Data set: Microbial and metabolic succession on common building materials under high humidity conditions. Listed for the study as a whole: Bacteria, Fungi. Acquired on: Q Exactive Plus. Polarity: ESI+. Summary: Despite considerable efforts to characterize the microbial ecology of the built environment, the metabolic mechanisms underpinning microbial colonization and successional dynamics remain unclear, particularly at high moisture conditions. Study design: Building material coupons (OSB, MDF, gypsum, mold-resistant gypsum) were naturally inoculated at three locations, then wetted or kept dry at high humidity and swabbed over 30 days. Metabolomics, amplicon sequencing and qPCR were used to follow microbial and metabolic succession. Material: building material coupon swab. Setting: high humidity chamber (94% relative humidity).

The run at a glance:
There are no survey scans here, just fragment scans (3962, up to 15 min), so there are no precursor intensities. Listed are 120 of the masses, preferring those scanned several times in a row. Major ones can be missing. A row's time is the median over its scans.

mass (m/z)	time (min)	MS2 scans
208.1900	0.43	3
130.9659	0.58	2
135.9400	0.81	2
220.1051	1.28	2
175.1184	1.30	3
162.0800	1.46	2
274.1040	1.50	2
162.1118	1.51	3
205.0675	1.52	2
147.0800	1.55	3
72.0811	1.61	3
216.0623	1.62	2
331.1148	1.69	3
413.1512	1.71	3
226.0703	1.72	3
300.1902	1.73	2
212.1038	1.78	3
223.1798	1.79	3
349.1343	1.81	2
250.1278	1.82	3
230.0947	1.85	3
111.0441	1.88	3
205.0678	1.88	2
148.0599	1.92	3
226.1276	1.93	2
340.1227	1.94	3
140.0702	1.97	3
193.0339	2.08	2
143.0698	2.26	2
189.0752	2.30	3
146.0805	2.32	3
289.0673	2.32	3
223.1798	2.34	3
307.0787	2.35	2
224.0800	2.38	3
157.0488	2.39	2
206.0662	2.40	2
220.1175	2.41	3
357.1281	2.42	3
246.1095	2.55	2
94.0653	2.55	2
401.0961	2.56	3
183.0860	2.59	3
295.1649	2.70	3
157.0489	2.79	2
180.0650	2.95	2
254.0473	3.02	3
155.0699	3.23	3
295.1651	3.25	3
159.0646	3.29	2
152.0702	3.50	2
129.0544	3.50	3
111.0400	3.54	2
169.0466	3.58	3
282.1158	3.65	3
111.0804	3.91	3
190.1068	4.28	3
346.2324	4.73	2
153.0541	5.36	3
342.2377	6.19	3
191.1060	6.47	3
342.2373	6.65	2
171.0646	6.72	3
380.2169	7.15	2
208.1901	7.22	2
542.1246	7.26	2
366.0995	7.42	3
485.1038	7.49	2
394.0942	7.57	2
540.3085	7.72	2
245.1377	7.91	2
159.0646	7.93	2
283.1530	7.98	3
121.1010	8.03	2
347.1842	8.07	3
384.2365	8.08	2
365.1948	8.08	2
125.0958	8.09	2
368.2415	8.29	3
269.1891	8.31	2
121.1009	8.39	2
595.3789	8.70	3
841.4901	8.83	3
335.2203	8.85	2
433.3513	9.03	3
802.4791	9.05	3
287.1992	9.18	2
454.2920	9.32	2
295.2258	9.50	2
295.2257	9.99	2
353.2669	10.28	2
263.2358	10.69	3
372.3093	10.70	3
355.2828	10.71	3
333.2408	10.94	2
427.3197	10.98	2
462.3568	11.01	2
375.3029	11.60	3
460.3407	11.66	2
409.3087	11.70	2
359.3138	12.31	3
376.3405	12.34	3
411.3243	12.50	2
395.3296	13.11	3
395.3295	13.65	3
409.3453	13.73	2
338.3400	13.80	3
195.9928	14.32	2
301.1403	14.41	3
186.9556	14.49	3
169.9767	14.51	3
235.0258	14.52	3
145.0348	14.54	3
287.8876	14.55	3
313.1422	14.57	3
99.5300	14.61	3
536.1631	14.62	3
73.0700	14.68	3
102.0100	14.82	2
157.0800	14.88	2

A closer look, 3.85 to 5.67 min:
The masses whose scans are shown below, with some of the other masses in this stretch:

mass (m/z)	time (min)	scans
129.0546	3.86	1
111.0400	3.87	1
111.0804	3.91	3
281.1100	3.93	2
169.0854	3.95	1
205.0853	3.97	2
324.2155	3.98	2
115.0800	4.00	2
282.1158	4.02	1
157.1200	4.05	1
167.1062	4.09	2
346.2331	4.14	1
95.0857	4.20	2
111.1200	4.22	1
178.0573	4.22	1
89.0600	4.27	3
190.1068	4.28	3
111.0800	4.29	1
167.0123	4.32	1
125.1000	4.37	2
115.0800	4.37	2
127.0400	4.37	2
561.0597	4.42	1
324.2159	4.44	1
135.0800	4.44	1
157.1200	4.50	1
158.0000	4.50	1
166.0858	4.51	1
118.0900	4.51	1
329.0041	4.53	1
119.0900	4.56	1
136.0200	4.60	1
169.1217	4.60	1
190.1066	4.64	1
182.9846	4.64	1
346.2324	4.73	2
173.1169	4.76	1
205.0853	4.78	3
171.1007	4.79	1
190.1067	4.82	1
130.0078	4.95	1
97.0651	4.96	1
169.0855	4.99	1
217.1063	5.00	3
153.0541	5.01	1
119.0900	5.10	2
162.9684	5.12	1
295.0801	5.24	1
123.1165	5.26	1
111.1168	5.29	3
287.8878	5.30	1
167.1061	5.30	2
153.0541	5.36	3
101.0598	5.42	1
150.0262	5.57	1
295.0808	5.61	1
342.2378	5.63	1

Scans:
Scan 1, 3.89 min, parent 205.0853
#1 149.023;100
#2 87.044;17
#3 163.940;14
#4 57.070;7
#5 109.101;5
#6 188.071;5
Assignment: [M+H-H2O]+ of C12H14O4; best candidate, uncertain: Monobutyl phthalate, CCCCOC(=O)c1ccccc1C(=O)O. Estimated probability 0.64.
Assigned peaks:
  149.023 C8H5O3+ loss of C4H8
  87.044 C4H7O2+
  57.070 C4H9+
Ranked candidates for C12H14O4 [M+H-H2O]+:
  0.64 Monobutyl phthalate, CCCCOC(=O)c1ccccc1C(=O)O
  0.36 something else

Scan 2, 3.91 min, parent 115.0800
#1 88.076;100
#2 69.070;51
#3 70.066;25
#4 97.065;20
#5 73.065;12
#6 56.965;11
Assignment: No confident formula. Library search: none.

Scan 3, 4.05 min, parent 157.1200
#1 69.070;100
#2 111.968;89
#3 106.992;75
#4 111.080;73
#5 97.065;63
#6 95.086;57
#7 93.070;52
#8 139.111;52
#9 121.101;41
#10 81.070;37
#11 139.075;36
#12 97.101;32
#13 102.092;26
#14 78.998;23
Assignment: Composition C9H17O2+; not identified further. Estimated probability 0.92.
Assigned peaks:
  139.111 C9H15O+ loss of H2O
  121.101 C9H13+ loss of 2 H2O
  111.080 C7H11O+ loss of C2H6O
  97.101 C7H13+ loss of C2H4O2
  97.065 C6H9O+ loss of C3H8O
  95.086 C7H11+ loss of C2H6O2
  93.070 C7H9+
  81.070 C6H9+ loss of C3H8O2
  69.070 C5H9+ loss of C4H8O2

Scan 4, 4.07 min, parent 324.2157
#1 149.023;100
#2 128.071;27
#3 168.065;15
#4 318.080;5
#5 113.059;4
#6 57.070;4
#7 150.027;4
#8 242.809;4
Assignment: Composition C18H30NO4+; not identified further. Estimated probability 0.97.
Assigned peaks:
  168.065 C8H10NO3+
  149.023 C8H5O3+
  128.071 C6H10NO2+
  113.059 C6H9O2+
  57.070 C4H9+
Ranked candidates:
  0.09 CC(C)(C)OC(=O)N1CCCC(C(=O)OCC2CC=CCC2)C1 as [M+H]+ (in silico)
  0.07 Dipentyl phthalate, CCCCCOC(=O)c1ccccc1C(=O)OCCCCC as [M+NH4]+
  0.04 C#CCOC(=O)NC1(C(=O)OCCCCCCCC)CCCC1 as [M+H]+
  0.03 Decyl hydrogen phthalate, CCCCCCCCCCOC(=O)c1ccccc1C(=O)O as [M+NH4]+
  0.77 something else

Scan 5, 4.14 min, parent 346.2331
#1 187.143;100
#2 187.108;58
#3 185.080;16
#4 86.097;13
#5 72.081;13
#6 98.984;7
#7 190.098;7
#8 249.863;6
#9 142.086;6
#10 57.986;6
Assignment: Ion formula probably C16H32N3O5+. Estimated probability 0.68.
Assigned peaks:
  190.098 C10H12N3O+
  187.143 C9H19N2O2+
  187.108 C8H15N2O3+
  185.080 C9H13O4+
  142.086 C7H12NO2+
  86.097 C5H12N+
  72.081 C4H10N+

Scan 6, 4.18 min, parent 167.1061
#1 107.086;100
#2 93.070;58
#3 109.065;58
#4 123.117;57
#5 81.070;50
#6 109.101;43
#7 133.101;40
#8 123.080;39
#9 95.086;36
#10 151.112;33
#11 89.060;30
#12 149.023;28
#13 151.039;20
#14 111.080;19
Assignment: Ion C10H15O2+, likely [M+H]+ of C10H14O2; structure open. Estimated probability 0.74.
Assigned peaks:
  123.117 C9H15+ loss of CO2
  123.080 C8H11O+ loss of C2H4O
  111.080 C7H11O+ loss of C3H4O
  109.101 C8H13+ loss of C2H2O2
  109.065 C7H9O+ loss of C3H6O
  107.086 C8H11+ loss of C2H4O2
  95.086 C7H11+ loss of C3H4O2
  93.070 C7H9+ loss of C3H6O2
  81.070 C6H9+ loss of C4H6O2
Ranked candidates for C10H14O2 [M+H]+:
  0.07 Nepetalactone, CC1=COC(=O)C2C(C)CCC12
  0.04 Wine lactone, CC1=CC2OC(=O)C(C)C2CC1
  0.89 something else

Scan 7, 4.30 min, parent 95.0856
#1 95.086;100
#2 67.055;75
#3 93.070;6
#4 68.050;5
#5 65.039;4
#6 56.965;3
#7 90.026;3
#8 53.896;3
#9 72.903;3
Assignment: Composition C7H11+; not identified further. Estimated probability 0.90.
Assigned peaks:
  95.086 C7H11+ (precursor)
  67.055 C5H7+ loss of C2H4
  65.039 C5H5+ loss of C2H6

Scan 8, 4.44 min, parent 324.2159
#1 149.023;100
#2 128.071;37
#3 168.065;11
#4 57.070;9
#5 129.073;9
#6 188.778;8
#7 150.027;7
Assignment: Composition C18H30NO4+; not identified further. Estimated probability 1.00.
Assigned peaks:
  168.065 C8H10NO3+
  149.023 C8H5O3+
  57.070 C4H9+

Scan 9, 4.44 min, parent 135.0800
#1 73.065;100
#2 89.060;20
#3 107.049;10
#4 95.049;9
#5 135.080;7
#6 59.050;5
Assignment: Composition C9H11O+; not identified further.

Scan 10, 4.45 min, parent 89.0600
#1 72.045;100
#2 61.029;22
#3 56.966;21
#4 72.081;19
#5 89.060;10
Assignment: Precursor loses C2H4 to 61.029. No confident formula. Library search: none.

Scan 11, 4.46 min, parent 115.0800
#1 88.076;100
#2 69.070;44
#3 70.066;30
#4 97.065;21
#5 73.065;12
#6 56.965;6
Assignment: No confident formula. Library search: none.

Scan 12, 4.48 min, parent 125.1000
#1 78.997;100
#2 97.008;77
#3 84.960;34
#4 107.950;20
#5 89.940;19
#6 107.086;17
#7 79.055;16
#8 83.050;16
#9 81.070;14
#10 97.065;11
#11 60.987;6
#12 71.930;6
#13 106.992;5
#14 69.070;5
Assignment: No confident formula. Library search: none.

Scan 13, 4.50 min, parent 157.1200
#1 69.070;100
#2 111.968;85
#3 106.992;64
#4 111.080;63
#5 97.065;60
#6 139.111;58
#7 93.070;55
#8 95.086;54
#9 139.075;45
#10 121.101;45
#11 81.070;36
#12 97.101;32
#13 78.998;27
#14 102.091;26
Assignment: Composition C9H17O2+; not identified further. Estimated probability 0.92.
Assigned peaks:
  139.111 C9H15O+ loss of H2O
  121.101 C9H13+ loss of 2 H2O
  111.080 C7H11O+ loss of C2H6O
  97.101 C7H13+ loss of C2H4O2
  97.065 C6H9O+ loss of C3H8O
  95.086 C7H11+ loss of C2H6O2
  93.070 C7H9+
  81.070 C6H9+ loss of C3H8O2
  69.070 C5H9+ loss of C4H8O2

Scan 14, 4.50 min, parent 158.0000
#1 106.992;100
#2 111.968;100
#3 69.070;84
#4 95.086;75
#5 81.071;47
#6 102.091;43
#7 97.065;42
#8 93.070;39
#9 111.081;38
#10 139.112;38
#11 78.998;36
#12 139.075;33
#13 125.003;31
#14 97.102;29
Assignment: No confident formula. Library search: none.

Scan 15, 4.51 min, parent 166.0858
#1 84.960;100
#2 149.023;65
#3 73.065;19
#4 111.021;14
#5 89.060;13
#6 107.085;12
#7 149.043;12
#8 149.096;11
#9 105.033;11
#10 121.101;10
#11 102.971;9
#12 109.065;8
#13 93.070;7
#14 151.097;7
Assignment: Ion formula probably C9H12NO2+. Much of the strong signal is not assigned to this ion.

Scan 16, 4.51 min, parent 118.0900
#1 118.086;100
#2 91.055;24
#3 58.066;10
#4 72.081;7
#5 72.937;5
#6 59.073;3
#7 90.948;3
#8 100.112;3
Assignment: No confident formula. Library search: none.

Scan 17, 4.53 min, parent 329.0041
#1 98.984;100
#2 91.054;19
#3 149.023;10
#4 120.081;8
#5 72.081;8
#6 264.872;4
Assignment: Small ions: 120.081 C8H10N+, 91.054 C7H7+, 72.081 C4H10N+. Possible markers: 91.054 (benzyl or tropylium). No confident formula. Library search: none.

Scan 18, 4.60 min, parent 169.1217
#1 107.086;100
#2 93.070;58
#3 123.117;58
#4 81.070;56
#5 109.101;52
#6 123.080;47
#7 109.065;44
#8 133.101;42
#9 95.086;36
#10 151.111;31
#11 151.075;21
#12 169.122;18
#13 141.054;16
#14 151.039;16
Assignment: Ion C10H17O2+, likely [M+H]+ of C10H16O2; structure open. Estimated probability 0.96.
Assigned peaks:
  169.122 C10H17O2+ (precursor)
  151.111 C10H15O+ loss of H2O
  133.101 C10H13+ loss of 2 H2O
  123.117 C9H15+ loss of CH2O2
  123.080 C8H11O+ loss of C2H6O
  109.101 C8H13+ loss of C2H4O2
  109.065 C7H9O+ loss of C3H8O
  107.086 C8H11+ loss of C2H6O2
  95.086 C7H11+ loss of C3H6O2
  93.070 C7H9+ loss of C3H8O2
  81.070 C6H9+ loss of C4H8O2

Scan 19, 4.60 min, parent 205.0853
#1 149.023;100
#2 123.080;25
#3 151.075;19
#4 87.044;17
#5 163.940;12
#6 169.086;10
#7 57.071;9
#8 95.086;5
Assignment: Composition C12H13O3+; not identified further. Estimated probability 1.00.
Assigned peaks:
  151.075 C9H11O2+ loss of C3H2O
  149.023 C8H5O3+ loss of C4H8
  123.080 C8H11O+ loss of C4H2O2
  87.044 C4H7O2+
  57.071 C4H9+

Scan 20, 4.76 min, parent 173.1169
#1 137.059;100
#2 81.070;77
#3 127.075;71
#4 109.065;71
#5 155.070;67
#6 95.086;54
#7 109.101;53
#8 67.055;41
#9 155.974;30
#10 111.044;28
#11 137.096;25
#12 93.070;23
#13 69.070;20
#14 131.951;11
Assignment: Ion C9H17O3+, likely [M+H]+ of C9H16O3; structure open. Estimated probability 0.94.
Assigned peaks:
  137.096 C9H13O+ loss of 2 H2O
  127.075 C7H11O2+ loss of C2H6O
  111.044 C6H7O2+
  109.101 C8H13+ loss of CH2O2 + H2O
  109.065 C7H9O+
  95.086 C7H11+ loss of C2H6O3
  93.070 C7H9+
  81.070 C6H9+ loss of C3H8O3
  69.070 C5H9+
  67.055 C5H7+

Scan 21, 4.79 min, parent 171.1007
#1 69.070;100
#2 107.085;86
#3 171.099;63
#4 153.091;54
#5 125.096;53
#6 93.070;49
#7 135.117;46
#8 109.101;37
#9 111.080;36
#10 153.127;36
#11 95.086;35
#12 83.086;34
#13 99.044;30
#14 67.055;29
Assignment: Precursor loses H2O to 153.091, CH2O2 to 125.096, C2H4O2 to 111.080, CH2O2 + H2O to 107.085. Small ions: 125.096 C8H13O+, 111.080 C7H11O+, 109.101 C8H13+, 107.085 C8H11+, 99.044 C5H7O2+, 95.086 C7H11+, 93.070 C7H9+, 83.086 C6H11+, 69.070 C5H9+, 67.055 C5H7+. No confident formula. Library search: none.

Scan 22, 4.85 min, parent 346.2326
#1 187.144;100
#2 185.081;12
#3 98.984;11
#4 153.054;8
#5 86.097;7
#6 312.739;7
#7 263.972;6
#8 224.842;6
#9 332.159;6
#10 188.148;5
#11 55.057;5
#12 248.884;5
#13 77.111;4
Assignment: Ion formula probably C16H32N3O5+. Estimated probability 0.70.
Assigned peaks:
  187.144 C9H19N2O2+
  185.081 C9H13O4+
  153.054 C8H9O3+
  86.097 C5H12N+
Ranked candidates for C16H31N3O5 [M+H]+:
  0.16 Thr-Ile-Ile, CCC(C)C(NC(=O)C(NC(=O)C(N)C(C)O)C(C)CC)C(=O)O
  0.13 Thr-Ile-Leu, CCC(C)C(NC(=O)C(N)C(C)O)C(=O)NC(CC(C)C)C(=O)O
  0.10 Thr-Leu-Ile, CCC(C)C(NC(=O)C(CC(C)C)NC(=O)C(N)C(C)O)C(=O)O
  0.05 Thr-Leu-Leu, CC(C)CC(NC(=O)C(CC(C)C)NC(=O)C(N)C(C)O)C(=O)O
  0.56 something else

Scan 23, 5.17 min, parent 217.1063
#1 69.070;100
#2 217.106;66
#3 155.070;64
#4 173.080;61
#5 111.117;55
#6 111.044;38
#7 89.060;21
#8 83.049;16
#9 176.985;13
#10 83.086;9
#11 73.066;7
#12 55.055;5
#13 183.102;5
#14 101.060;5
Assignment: Ion C10H17O5+, likely [M+H]+ of C10H16O5; structure open. Estimated probability 0.88.
Assigned peaks:
  217.106 C10H17O5+ (precursor)
  173.080 C8H13O4+ loss of C2H4O
  155.070 C8H11O3+ loss of C2H6O2
  111.117 C8H15+
  111.044 C6H7O2+
  101.060 C5H9O2+
  89.060 C4H9O2+
  83.086 C6H11+
  83.049 C5H7O+
  73.066 C4H9O+
  69.070 C5H9+
  55.055 C4H7+

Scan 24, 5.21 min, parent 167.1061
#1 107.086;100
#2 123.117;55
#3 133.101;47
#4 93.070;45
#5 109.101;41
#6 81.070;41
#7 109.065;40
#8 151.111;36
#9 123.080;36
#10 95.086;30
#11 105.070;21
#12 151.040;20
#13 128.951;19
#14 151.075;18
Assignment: Ion C10H15O2+, likely [M+H]+ of C10H14O2; structure open. Estimated probability 0.75.
Assigned peaks:
  151.075 C9H11O2+ loss of CH4
  123.117 C9H15+ loss of CO2
  123.080 C8H11O+ loss of C2H4O
  109.101 C8H13+ loss of C2H2O2
  109.065 C7H9O+ loss of C3H6O
  107.086 C8H11+ loss of C2H4O2
  105.070 C8H9+ loss of C2H6O2
  95.086 C7H11+ loss of C3H4O2
  93.070 C7H9+ loss of C3H6O2
  81.070 C6H9+ loss of C4H6O2
Ranked candidates for C10H14O2 [M+H]+:
  0.07 Nepetalactone, CC1=COC(=O)C2C(C)CCC12
  0.04 Wine lactone, CC1=CC2OC(=O)C(C)C2CC1
  0.89 something else

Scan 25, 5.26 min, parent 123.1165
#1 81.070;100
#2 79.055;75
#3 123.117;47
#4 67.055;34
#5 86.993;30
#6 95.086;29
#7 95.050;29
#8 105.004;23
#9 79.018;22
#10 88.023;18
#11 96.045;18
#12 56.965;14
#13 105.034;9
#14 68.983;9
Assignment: Composition C9H15+; not identified further. May be an in-source fragment. Estimated probability 0.96.
Assigned peaks:
  123.117 C9H15+ (precursor)
  95.086 C7H11+ loss of C2H4
  81.070 C6H9+ loss of C3H6
  79.055 C6H7+ loss of C3H8
  67.055 C5H7+ loss of C4H8

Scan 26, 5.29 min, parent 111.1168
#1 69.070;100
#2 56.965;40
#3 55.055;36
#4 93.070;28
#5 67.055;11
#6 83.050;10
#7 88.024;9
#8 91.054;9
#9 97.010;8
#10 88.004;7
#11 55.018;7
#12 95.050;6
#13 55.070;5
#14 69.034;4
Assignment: Composition C8H15+; not identified further. Estimated probability 1.00.
Assigned peaks:
  69.070 C5H9+ loss of C3H6
  67.055 C5H7+ loss of C3H8
  55.055 C4H7+ loss of C4H8

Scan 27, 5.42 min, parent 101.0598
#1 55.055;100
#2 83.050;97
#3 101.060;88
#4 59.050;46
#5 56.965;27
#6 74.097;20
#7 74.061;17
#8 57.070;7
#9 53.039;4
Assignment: Ion C5H9O2+, likely [M+H]+ of C5H8O2; structure open. A better scan would help confirm this. Estimated probability 0.75.
Assigned peaks:
  101.060 C5H9O2+ (precursor)
  83.050 C5H7O+ loss of H2O
  59.050 C3H7O+ loss of C2H2O
  57.070 C4H9+ loss of CO2
  55.055 C4H7+ loss of CH2O2
  53.039 C4H5+ loss of CH4O2
Ranked candidates for C5H8O2 [M+H]+:
  0.18 5-valerolactone, O=C1CCCCO1
  0.07 2(3H)-Furanone, dihydro-3-methyl-, (R)-, CC1CCOC1=O
  0.04 CC1COC(=O)C1
  0.03 Gamma-Valerolactone, CC1CCC(=O)O1
  0.03 Tiglic acid, CC=C(C)C(=O)O
  0.65 something else

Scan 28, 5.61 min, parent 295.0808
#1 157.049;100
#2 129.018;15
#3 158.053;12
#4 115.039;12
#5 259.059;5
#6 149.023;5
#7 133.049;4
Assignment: Ion formula probably C14H15O7+. Estimated probability 0.89.
Assigned peaks:
  259.059 C14H11O5+ loss of 2 H2O
  157.049 C7H9O4+
  149.023 C8H5O3+
  133.049 C5H9O4+
  129.018 C5H5O4+
  115.039 C5H7O3+

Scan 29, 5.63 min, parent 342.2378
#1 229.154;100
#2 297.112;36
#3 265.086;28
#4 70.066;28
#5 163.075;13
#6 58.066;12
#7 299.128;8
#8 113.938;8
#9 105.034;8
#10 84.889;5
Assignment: Ion C17H32N3O4+, likely [M+H]+ of C17H31N3O4; structure open. Estimated probability 0.95.
Assigned peaks:
  229.154 C11H21N2O3+
  163.075 C10H11O2+
  105.034 C7H5O+
  70.066 C4H8N+
  58.066 C3H8N+
Ranked candidates for C17H31N3O4 [M+H]+:
  0.13 diprotin A, CCC(C)C(N)C(=O)N1CCCC1C(=O)NC(C(=O)O)C(C)CC
  0.05 Ile-Pro-Leu, CCC(C)C(N)C(=O)N1CCCC1C(=O)NC(CC(C)C)C(=O)O
  0.82 something else

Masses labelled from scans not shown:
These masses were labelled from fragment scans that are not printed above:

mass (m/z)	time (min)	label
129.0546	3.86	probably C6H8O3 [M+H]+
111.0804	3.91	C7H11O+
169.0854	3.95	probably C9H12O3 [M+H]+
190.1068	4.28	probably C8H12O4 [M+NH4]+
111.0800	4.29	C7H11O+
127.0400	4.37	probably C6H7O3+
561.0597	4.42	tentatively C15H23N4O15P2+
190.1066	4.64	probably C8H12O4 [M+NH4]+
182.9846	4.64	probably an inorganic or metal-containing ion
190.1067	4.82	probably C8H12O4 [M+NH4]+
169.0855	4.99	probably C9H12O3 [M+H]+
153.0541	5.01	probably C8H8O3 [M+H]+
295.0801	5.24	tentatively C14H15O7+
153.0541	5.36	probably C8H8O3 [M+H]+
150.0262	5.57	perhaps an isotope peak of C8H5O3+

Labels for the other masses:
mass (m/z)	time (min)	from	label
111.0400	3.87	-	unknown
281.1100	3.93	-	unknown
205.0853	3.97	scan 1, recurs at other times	tentatively Monobutyl phthalate, C12H14O4 [M+H-H2O]+, usually a lab contaminant (perhaps background, or a peak's tail)
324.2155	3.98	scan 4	C18H30NO4+
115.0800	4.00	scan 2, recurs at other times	unknown (perhaps background, or a peak's tail)
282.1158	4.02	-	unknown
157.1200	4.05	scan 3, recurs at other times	C9H17O2+ (perhaps background, or a peak's tail)
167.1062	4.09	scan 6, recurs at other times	probably C10H14O2 [M+H]+ (perhaps background, or a peak's tail)
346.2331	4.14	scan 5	tentatively C16H32N3O5+
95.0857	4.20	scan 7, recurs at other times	C7H11+ (perhaps background, or a peak's tail)
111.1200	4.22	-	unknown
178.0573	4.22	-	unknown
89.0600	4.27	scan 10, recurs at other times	unknown (perhaps background, or a peak's tail)
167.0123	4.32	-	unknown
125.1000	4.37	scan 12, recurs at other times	unknown (perhaps background, or a peak's tail)
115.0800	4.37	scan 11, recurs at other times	unknown (perhaps background, or a peak's tail)
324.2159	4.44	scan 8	C18H30NO4+
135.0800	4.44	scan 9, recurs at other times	probably C9H11O+ (perhaps background, or a peak's tail)
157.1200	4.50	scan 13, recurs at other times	C9H17O2+ (perhaps background, or a peak's tail)
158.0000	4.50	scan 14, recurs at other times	unknown (perhaps background, or a peak's tail)
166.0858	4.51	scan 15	tentatively C9H12NO2+ (the spectrum may be mixed)
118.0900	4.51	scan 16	unknown
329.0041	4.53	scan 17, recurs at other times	unknown (perhaps background, or a peak's tail)
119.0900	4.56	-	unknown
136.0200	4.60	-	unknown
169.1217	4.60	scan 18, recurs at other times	probably C10H16O2 [M+H]+ (perhaps background, or a peak's tail)
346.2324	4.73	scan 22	tentatively C16H32N3O5+
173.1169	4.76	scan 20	probably C9H16O3 [M+H]+
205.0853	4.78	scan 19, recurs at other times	C12H13O3+ (perhaps background, or a peak's tail)
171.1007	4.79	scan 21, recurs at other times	unknown (perhaps background, or a peak's tail)
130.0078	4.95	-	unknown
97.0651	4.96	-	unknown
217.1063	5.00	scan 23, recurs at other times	probably C10H16O5 [M+H]+ (perhaps background, or a peak's tail)
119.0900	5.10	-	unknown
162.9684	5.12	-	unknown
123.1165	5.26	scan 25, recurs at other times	probably C9H15+ (perhaps background, or a peak's tail)
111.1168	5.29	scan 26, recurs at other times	C8H15+ (perhaps background, or a peak's tail)
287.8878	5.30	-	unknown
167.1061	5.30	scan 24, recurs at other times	probably C10H14O2 [M+H]+ (perhaps background, or a peak's tail)
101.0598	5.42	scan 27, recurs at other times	probably C5H8O2 [M+H]+ (perhaps background, or a peak's tail)
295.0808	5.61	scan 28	tentatively C14H15O7+
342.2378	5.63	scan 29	probably C17H31N3O4 [M+H]+